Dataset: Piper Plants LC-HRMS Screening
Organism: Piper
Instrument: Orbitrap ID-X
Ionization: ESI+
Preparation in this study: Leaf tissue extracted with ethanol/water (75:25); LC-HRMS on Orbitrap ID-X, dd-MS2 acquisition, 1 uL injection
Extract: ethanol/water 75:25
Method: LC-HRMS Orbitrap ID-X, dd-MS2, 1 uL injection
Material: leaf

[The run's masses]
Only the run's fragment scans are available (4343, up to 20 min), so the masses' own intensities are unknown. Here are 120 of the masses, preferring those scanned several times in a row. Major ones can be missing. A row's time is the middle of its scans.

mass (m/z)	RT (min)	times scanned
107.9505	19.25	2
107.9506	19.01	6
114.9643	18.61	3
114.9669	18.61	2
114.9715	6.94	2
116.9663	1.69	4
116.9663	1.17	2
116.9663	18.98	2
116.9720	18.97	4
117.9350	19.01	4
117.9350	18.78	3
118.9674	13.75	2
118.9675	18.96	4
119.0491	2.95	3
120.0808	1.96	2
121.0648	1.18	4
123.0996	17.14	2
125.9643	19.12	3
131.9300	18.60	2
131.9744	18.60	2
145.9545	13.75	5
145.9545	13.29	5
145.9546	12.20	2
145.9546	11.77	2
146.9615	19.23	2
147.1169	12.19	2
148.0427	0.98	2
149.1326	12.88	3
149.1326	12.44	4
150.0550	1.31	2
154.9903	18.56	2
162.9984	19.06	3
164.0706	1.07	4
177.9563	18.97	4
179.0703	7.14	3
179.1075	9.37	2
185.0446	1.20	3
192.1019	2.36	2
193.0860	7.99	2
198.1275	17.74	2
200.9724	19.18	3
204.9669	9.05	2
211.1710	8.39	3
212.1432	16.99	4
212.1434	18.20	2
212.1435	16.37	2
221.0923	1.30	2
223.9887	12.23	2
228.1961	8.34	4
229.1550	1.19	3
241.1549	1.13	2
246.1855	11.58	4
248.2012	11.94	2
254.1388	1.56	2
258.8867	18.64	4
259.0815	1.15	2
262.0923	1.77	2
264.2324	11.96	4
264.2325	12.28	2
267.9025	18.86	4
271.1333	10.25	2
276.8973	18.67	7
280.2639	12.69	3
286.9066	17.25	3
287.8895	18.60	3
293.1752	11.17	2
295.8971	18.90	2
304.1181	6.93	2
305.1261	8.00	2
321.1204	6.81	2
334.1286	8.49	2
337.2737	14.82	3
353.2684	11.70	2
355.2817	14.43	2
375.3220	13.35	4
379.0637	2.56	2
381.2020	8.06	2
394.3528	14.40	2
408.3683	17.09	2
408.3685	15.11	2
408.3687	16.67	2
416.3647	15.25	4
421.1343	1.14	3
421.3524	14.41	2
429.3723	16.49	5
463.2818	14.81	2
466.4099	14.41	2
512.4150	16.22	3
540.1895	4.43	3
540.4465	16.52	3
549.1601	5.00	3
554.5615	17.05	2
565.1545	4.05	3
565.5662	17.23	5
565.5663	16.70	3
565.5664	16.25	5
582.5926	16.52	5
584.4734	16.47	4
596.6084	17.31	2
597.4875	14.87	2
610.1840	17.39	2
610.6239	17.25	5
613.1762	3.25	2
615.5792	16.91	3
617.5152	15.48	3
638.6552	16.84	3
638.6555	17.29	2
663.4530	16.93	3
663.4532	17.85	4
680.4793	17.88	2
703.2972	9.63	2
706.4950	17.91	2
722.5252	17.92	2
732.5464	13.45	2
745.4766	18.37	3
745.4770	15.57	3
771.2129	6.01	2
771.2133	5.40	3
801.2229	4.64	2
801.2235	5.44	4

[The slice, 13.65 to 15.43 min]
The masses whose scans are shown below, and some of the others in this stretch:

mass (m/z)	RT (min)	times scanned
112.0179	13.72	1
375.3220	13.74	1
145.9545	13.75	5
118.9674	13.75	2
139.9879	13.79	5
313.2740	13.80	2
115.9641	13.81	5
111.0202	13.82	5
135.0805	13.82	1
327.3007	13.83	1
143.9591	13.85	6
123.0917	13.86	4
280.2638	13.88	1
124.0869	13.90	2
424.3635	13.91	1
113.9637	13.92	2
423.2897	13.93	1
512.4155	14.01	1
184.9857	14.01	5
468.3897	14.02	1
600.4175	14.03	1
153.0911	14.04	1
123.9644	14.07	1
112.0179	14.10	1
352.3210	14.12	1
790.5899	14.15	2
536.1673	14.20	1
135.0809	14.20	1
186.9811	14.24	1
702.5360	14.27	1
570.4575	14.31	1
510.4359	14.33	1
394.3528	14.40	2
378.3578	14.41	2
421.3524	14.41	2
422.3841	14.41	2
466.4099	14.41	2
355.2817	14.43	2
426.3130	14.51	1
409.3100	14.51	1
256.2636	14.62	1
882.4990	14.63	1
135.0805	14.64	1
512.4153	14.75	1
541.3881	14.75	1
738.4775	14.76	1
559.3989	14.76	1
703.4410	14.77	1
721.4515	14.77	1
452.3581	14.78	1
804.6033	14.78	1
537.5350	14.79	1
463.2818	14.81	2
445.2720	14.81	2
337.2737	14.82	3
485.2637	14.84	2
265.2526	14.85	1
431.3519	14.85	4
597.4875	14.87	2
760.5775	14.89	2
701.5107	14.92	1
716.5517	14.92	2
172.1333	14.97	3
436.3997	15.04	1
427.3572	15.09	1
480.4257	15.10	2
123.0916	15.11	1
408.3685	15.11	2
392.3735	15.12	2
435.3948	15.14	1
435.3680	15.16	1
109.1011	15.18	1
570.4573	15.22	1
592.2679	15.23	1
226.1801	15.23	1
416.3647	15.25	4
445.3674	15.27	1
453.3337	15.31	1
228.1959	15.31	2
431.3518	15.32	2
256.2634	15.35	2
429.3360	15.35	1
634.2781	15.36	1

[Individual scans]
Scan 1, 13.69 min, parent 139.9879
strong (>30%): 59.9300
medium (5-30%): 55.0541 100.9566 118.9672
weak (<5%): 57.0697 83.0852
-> Reads as inorganic or metal-containing ion. This scan alone may not settle the call. Confidence 0.78.

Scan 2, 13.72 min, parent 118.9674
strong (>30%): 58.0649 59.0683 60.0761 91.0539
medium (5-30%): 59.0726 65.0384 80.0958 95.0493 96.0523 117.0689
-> Formula: undetermined. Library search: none.

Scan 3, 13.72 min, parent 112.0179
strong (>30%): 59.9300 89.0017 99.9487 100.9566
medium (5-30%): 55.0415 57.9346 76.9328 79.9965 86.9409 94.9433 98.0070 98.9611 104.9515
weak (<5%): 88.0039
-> Reads as inorganic or metal-containing ion. Confidence 0.80.

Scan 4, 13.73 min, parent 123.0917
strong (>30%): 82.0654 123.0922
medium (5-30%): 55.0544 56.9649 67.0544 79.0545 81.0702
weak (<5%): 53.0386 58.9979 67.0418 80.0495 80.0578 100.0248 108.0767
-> Candidate ion formulas, none certain: C7H11N2+ 0.69. If right, neutral C7H10N2, [M+H]+. If C7H11N2+: fragments: 82.0654 C5H8N+, 81.0702 C6H9+, 80.0495 C5H6N+, 79.0545 C6H7+, 67.0544 C5H7+, 55.0544 C4H7+, 53.0386 C4H5+. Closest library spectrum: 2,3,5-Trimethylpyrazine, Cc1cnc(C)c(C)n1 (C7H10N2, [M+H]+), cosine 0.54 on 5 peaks; too weak to name it.

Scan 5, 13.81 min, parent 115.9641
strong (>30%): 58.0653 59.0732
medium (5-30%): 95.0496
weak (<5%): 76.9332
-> Probably not a sample metabolite as such: nickel adduct ion, NiC2H4NO+. This scan alone may not settle the call. Confidence 0.85.

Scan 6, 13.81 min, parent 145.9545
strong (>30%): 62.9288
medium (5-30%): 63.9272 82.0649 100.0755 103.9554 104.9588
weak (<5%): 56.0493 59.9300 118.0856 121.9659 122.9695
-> Formula: undetermined. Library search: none.

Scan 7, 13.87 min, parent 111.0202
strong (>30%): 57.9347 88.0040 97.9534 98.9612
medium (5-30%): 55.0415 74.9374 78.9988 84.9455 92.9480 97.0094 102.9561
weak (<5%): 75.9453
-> Reads as inorganic or metal-containing ion. Confidence 0.80.

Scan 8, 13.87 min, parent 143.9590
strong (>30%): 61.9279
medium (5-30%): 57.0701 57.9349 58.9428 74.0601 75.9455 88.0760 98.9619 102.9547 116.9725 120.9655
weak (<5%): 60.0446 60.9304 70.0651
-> Reads as inorganic or metal-containing ion. Confidence 0.80.

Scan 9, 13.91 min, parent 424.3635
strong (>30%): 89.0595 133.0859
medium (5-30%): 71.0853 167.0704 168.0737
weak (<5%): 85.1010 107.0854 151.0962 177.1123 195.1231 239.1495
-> [M+NH4]+ of C22H46O6; probably Laureth-5, CCCCCCCCCCCCOCCOCCOCCOCCOCCO or a near isomer. Confidence 0.89.
Annotated peaks: 85.1010 C6H13+ | 71.0853 C5H11+
Candidates for C22H46O6 [M+NH4]+, with the chance of each: 43% Laureth-5, CCCCCCCCCCCCOCCOCCOCCOCCOCCO | 57% not listed

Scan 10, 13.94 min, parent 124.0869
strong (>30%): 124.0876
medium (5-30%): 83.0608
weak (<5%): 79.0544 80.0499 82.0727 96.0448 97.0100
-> Low-mass fragments fit 83.0608 C4H7N2+, 79.0544 C6H7+. Candidate ion formulas, none certain: C6H10N3+ 0.25. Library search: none.

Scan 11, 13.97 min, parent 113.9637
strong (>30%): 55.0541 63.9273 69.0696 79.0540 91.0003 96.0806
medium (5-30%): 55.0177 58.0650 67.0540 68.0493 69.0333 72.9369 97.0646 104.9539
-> Formula: undetermined. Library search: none.

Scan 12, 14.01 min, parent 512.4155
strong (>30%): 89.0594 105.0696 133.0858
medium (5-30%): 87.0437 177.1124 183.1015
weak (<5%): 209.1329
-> [M+NH4]+ of C26H54O8; a weak lead is Dodecylheptaglycol, CCCCCCCCCCCCOCCOCCOCCOCCOCCOCCOCCO or something close to it. Confidence 0.56.
Annotated peaks: 183.1015 C10H15O3+ | 177.1124 C8H17O4+ | 133.0858 C6H13O3+ | 105.0696 C8H9+ | 89.0594 C4H9O2+ | 87.0437 C4H7O2+

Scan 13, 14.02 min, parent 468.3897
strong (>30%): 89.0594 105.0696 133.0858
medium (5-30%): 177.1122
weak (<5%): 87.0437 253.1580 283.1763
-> [M+NH4]+ of C24H50O7; a weak lead is Hexaethylene glycol monododecyl ether, CCCCCCCCCCCCOCCOCCOCCOCCOCCOCCO or something close to it. Confidence 0.61.
Annotated peaks: 105.0696 C8H9+

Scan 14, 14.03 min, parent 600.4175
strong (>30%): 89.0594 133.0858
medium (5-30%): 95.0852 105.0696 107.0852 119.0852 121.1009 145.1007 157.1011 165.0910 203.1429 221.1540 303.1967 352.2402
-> Low-mass fragments fit 165.0910 C10H13O2+, 157.1011 C12H13+, 145.1007 C11H13+, 133.0858 C6H13O3+, 121.1009 C9H13+, 119.0852 C9H11+, 107.0852 C8H11+, 105.0696 C8H9+, 95.0852 C7H11+, 89.0594 C4H9O2+. Formula: undetermined. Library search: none.

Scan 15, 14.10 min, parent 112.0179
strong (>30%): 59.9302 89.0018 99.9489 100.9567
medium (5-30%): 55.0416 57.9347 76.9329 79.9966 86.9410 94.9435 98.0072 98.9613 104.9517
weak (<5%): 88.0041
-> Reads as inorganic or metal-containing ion. Confidence 0.80.

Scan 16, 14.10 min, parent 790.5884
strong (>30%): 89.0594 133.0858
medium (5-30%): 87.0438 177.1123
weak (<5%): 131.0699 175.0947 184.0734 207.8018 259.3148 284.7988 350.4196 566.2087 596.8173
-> Tentative composition C39H84NO14+. Confidence 0.58.
Annotated peaks: 177.1123 C8H17O4+ | 133.0858 C6H13O3+ | 89.0594 C4H9O2+ | 87.0438 C4H7O2+
Candidates for C39H80O14 [M+NH4]+, with the chance of each: 47% CCCCCCCCCCCCCOCCOCCOCCOCCOCCOCCOCCOCCOCCOCCOCCOCCOCCO | 53% not listed

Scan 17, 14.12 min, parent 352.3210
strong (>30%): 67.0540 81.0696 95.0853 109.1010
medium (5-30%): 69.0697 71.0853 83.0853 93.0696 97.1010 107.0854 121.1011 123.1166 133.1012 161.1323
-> C22H42NO2+; most likely C22H38O2 as [M+NH4]+. No structure assigned. Confidence 0.88. Likely class: Fatty Acyls.
Annotated peaks: 161.1323 C12H17+ | 133.1012 C10H13+ | 123.1166 C9H15+ | 121.1011 C9H13+ | 109.1010 C8H13+ | 107.0854 C8H11+ | 97.1010 C7H13+ | 95.0853 C7H11+ | 93.0696 C7H9+ | 83.0853 C6H11+ | 81.0696 C6H9+ | 71.0853 C5H11+ | 69.0697 C5H9+ | 67.0540 C5H7+

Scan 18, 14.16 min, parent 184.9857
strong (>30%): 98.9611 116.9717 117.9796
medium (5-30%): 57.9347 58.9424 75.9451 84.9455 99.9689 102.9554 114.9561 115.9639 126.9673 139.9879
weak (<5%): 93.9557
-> Reads as inorganic or metal-containing ion. Confidence 0.80.

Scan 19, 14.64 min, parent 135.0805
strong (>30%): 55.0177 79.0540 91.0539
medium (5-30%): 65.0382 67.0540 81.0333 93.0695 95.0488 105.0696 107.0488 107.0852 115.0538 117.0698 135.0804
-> Composition C9H11O+; not identified further. Confidence 0.99.
Annotated peaks: 135.0804 C9H11O+ (precursor) | 117.0698 C9H9+ loss of H2O | 107.0852 C8H11+ loss of CO | 107.0488 C7H7O+ loss of C2H4 | 105.0696 C8H9+ loss of CH2O | 95.0488 C6H7O+ loss of C3H4 | 93.0695 C7H9+ loss of C2H2O | 91.0539 C7H7+ loss of C2H4O | 81.0333 C5H5O+ loss of C4H6 | 79.0540 C6H7+ loss of C3H4O | 67.0540 C5H7+ loss of C4H4O | 65.0382 C5H5+ loss of C4H6O | 55.0177 C3H3O+ loss of C6H8

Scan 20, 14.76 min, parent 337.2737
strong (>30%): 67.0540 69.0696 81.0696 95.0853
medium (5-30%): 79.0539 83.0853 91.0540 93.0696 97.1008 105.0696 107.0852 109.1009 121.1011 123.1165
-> Composition C21H37O3+; not identified further. Confidence 1.00.
Annotated peaks: 123.1165 C9H15+ | 121.1011 C9H13+ | 109.1009 C8H13+ | 107.0852 C8H11+ | 105.0696 C8H9+ | 97.1008 C7H13+ | 95.0853 C7H11+ | 93.0696 C7H9+ | 91.0540 C7H7+ | 83.0853 C6H11+ | 81.0696 C6H9+ | 79.0539 C6H7+ | 69.0696 C5H9+ | 67.0540 C5H7+

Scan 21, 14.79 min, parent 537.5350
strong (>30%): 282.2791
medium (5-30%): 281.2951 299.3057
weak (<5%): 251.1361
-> [M+H]+ of C34H68N2O2; probably N-[2-(hexadecanoylamino)ethyl]hexadecanamide, CCCCCCCCCCCCCCCC(=O)NCCNC(=O)CCCCCCCCCCCCCCC or a near isomer. Confidence 0.73. Likely class: Fatty Acyls.
Annotated peaks: 299.3057 C18H39N2O+ | 282.2791 C18H36NO+ | 281.2951 C18H37N2+

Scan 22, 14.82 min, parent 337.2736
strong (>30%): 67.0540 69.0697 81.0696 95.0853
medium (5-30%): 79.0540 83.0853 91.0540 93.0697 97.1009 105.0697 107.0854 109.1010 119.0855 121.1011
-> Composition C21H37O3+; not identified further. Confidence 1.00.
Annotated peaks: 121.1011 C9H13+ | 119.0855 C9H11+ | 109.1010 C8H13+ | 107.0854 C8H11+ | 105.0697 C8H9+ | 97.1009 C7H13+ | 95.0853 C7H11+ | 93.0697 C7H9+ | 91.0540 C7H7+ | 83.0853 C6H11+ | 81.0696 C6H9+ | 79.0540 C6H7+ | 69.0697 C5H9+ | 67.0540 C5H7+

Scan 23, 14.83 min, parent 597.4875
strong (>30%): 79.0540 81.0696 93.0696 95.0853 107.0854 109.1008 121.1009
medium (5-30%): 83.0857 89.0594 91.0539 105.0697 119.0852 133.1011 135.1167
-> Tentative composition C39H65O4+.
Annotated peaks: 135.1167 C10H15+ | 133.1011 C10H13+ | 121.1009 C9H13+ | 119.0852 C9H11+ | 109.1008 C8H13+ | 107.0854 C8H11+ | 105.0697 C8H9+ | 95.0853 C7H11+ | 93.0696 C7H9+ | 91.0539 C7H7+ | 83.0857 C6H11+ | 81.0696 C6H9+ | 79.0540 C6H7+

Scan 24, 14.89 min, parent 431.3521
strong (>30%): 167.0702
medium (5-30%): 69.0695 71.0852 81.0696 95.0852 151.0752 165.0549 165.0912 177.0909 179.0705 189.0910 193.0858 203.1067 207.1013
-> Composition C28H47O3+; not identified further. Confidence 0.99.
Annotated peaks: 207.1013 C12H15O3+ | 203.1067 C13H15O2+ | 193.0858 C11H13O3+ | 189.0910 C12H13O2+ | 179.0705 C10H11O3+ | 177.0909 C11H13O2+ | 167.0702 C9H11O3+ | 165.0912 C10H13O2+ | 165.0549 C9H9O3+ | 151.0752 C9H11O2+ | 95.0852 C7H11+ | 81.0696 C6H9+ | 71.0852 C5H11+ | 69.0695 C5H9+

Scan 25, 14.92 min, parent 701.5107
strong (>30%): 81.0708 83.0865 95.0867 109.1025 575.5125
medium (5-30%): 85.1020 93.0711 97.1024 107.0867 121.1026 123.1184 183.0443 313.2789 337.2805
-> Tentative composition C39H74O8P+.

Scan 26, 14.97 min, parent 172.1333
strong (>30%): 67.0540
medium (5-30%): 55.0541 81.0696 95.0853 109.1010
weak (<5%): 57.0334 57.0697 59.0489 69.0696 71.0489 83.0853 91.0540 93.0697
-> Composition C9H18NO2+; not identified further. Confidence 0.99.
Annotated peaks: 109.1010 C8H13+ loss of CH5NO2 | 95.0853 C7H11+ loss of C2H7NO2 | 81.0696 C6H9+ loss of C3H9NO2 | 67.0540 C5H7+ | 59.0489 C3H7O+ | 55.0541 C4H7+

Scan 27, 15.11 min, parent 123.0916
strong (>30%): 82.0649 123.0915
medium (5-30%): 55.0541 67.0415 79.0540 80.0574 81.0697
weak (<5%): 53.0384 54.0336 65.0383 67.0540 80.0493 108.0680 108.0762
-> Formula C7H10N2, ion [M+H]+. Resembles 2,3,5-Trimethylpyrazine (Cc1cnc(C)c(C)n1) but not peak for peak; possibly an isomer.
Annotated peaks: 123.0915 C7H11N2+ (precursor) | 108.0680 C6H8N2+• | 82.0649 C5H8N+ loss of C2H3N | 80.0493 C5H6N+ loss of C2H5N | 55.0541 C4H7+ loss of C3H4N2 | 54.0336 C3H4N+ loss of C4H7N | 53.0384 C4H5+ loss of C3H6N2

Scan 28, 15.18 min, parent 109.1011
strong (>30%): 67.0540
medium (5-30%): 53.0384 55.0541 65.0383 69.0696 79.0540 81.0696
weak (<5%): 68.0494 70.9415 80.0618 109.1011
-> Composition C8H13+; not identified further. Confidence 1.00.
Annotated peaks: 109.1011 C8H13+ (precursor) | 81.0696 C6H9+ loss of C2H4 | 79.0540 C6H7+ loss of C2H6 | 69.0696 C5H9+ loss of C3H4 | 67.0540 C5H7+ loss of C3H6 | 65.0383 C5H5+ loss of C3H8 | 55.0541 C4H7+ loss of C4H6 | 53.0384 C4H5+ loss of C4H8

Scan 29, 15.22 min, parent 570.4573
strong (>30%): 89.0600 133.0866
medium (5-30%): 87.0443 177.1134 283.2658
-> Tentative composition C29H64NO9+. The call may need more than this one scan. Confidence 0.68.
Annotated peaks: 133.0866 C6H13O3+ | 89.0600 C4H9O2+ | 87.0443 C4H7O2+

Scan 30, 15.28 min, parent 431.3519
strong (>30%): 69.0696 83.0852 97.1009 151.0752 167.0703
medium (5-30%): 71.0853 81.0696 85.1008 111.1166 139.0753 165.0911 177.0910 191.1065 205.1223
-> Composition C28H47O3+; not identified further. Confidence 0.94. Likely class: Prenol lipids.
Annotated peaks: 205.1223 C13H17O2+ | 191.1065 C12H15O2+ | 177.0910 C11H13O2+ | 167.0703 C9H11O3+ | 165.0911 C10H13O2+ | 151.0752 C9H11O2+ | 139.0753 C8H11O2+ | 111.1166 C8H15+ | 97.1009 C7H13+ | 85.1008 C6H13+ | 83.0852 C6H11+ | 81.0696 C6H9+ | 71.0853 C5H11+ | 69.0696 C5H9+

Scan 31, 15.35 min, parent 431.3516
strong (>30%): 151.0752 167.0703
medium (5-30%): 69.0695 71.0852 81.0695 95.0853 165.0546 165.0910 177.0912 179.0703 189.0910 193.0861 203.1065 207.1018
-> Composition C28H47O3+; not identified further. Confidence 0.99. Likely class: Prenol lipids.
Annotated peaks: 207.1018 C12H15O3+ | 203.1065 C13H15O2+ | 193.0861 C11H13O3+ | 189.0910 C12H13O2+ | 179.0703 C10H11O3+ | 177.0912 C11H13O2+ | 167.0703 C9H11O3+ | 165.0910 C10H13O2+ | 165.0546 C9H9O3+ | 151.0752 C9H11O2+ | 95.0853 C7H11+ | 81.0695 C6H9+ | 71.0852 C5H11+ | 69.0695 C5H9+

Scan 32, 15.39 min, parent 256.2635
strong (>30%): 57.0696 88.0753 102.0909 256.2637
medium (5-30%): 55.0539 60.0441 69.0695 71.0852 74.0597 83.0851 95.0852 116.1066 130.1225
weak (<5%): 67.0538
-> [M+H]+, C16H33NO, CCCCCCCCCCCCCCCC(N)=O, Palmitamide [level 2] In shorthand, FA 16:0 amide. Chain isomers are possible.
Annotated peaks: 256.2637 C16H34NO+ (precursor) | 130.1225 C7H16NO+ | 116.1066 C6H14NO+ | 102.0909 C5H12NO+ | 95.0852 C7H11+ | 88.0753 C4H10NO+ | 83.0851 C6H11+ | 74.0597 C3H8NO+ | 71.0852 C5H11+ | 69.0695 C5H9+ | 67.0538 C5H7+ | 57.0696 C4H9+ | 55.0539 C4H7+

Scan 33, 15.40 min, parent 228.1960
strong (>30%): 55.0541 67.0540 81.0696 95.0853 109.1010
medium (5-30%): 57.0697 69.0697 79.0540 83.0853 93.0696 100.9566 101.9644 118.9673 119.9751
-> Composition C13H26NO2+; not identified further. Confidence 1.00.
Annotated peaks: 109.1010 C8H13+ | 95.0853 C7H11+ | 93.0696 C7H9+ | 83.0853 C6H11+ | 81.0696 C6H9+ | 79.0540 C6H7+ | 69.0697 C5H9+ | 67.0540 C5H7+ | 57.0697 C4H9+ | 55.0541 C4H7+

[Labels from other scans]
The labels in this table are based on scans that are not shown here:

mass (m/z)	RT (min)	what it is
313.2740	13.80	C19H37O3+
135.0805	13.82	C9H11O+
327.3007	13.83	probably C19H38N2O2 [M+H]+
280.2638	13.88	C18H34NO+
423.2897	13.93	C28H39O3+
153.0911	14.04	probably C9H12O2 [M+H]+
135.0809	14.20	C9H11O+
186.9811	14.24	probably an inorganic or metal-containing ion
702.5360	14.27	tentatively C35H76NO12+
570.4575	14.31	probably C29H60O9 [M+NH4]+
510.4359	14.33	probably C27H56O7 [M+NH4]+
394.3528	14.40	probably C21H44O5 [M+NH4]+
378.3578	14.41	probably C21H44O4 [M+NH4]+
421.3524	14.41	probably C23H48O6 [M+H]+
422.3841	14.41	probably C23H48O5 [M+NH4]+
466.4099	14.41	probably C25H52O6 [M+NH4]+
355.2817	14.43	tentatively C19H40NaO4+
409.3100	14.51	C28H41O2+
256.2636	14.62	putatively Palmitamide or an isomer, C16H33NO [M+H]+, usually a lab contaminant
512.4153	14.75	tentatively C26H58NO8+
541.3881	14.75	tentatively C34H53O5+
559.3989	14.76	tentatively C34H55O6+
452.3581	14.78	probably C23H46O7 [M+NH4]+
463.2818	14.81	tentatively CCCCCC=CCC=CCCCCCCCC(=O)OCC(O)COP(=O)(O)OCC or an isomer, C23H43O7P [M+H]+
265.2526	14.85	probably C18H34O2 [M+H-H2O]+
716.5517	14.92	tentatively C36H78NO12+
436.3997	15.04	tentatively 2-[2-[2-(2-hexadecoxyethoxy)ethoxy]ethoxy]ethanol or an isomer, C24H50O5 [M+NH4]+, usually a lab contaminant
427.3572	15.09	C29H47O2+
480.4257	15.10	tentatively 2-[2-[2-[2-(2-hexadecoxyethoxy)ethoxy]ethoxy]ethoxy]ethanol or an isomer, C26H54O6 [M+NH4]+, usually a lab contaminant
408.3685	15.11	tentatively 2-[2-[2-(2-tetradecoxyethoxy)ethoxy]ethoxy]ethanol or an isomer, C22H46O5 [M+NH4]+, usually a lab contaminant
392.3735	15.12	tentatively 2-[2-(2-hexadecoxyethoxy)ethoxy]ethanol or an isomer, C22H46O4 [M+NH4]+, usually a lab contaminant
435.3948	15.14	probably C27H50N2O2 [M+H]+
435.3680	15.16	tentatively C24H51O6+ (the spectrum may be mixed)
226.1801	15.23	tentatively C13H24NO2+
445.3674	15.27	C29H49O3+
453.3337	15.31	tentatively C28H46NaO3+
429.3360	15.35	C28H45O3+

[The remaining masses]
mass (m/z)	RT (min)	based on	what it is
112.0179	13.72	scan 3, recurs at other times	probably an inorganic or metal-containing ion (perhaps background, or a peak's tail)
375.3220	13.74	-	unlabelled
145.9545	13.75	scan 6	unlabelled
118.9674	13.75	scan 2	unlabelled
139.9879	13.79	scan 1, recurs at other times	probably an inorganic or metal-containing ion (perhaps background, or a peak's tail)
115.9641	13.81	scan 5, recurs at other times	probably a nickel adduct ion (perhaps background, or a peak's tail)
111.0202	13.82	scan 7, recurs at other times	probably an inorganic or metal-containing ion (perhaps background, or a peak's tail)
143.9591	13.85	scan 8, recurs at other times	probably an inorganic or metal-containing ion (perhaps background, or a peak's tail)
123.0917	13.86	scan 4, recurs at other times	unlabelled (perhaps background, or a peak's tail)
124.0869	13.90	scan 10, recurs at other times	unlabelled (perhaps background, or a peak's tail)
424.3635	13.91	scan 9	likely Laureth-5 or an isomer, C22H46O6 [M+NH4]+, usually a lab contaminant
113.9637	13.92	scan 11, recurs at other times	unlabelled (perhaps background, or a peak's tail)
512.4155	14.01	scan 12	tentatively Dodecylheptaglycol or an isomer, C26H54O8 [M+NH4]+, usually a lab contaminant
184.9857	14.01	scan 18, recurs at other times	probably an inorganic or metal-containing ion (perhaps background, or a peak's tail)
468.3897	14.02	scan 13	tentatively Hexaethylene glycol monododecyl ether or an isomer, C24H50O7 [M+NH4]+, usually a lab contaminant
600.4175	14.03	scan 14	unlabelled
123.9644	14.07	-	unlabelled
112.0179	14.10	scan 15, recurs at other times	probably an inorganic or metal-containing ion (perhaps background, or a peak's tail)
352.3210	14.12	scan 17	probably C22H38O2 [M+NH4]+
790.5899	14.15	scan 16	tentatively C39H84NO14+
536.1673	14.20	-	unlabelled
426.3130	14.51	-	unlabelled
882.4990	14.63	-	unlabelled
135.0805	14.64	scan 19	C9H11O+
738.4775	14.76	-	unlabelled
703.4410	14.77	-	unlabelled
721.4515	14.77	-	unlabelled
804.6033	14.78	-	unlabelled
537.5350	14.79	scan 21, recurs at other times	likely N-[2-(hexadecanoylamino)ethyl]hexadecanamide or an isomer, C34H68N2O2 [M+H]+, usually a lab contaminant (perhaps background, or a peak's tail)
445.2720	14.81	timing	probably [M+H-H2O]+ of the molecule that gives 463.2818 (tentatively CCCCCC=CCC=CCCCCCCCC(=O)OCC(O)COP(=O)(O)OCC or an isomer)
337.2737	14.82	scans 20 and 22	C21H37O3+
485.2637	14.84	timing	probably [M+Na]+ of the molecule that gives 463.2818 (tentatively CCCCCC=CCC=CCCCCCCCC(=O)OCC(O)COP(=O)(O)OCC or an isomer)
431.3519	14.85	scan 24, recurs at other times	C28H47O3+ (perhaps background, or a peak's tail)
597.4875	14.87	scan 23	tentatively C39H65O4+
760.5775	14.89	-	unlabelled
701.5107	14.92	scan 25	tentatively C39H74O8P+
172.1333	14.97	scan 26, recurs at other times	C9H18NO2+ (perhaps background, or a peak's tail)
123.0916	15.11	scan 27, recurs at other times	tentatively 2,3,5-Trimethylpyrazine or an isomer, C7H10N2 [M+H]+ (perhaps background, or a peak's tail)
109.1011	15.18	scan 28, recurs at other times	C8H13+ (perhaps background, or a peak's tail)
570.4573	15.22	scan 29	tentatively C29H64NO9+
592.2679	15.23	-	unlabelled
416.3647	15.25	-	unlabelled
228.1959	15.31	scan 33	C13H26NO2+
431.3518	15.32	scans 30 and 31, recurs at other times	C28H47O3+ (perhaps background, or a peak's tail)
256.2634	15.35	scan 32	putatively Palmitamide or an isomer, C16H33NO [M+H]+, usually a lab contaminant
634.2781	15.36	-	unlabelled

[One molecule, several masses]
- At 14.81 min, 3 masses probably come from one molecule, tentatively CCCCCC=CCC=CCCCCCCCC(=O)OCC(O)COP(=O)(O)OCC or an isomer (C23H43O7P): 463.2818 [M+H]+, 485.2637 [M+Na]+ and 445.2720 [M+H-H2O]+.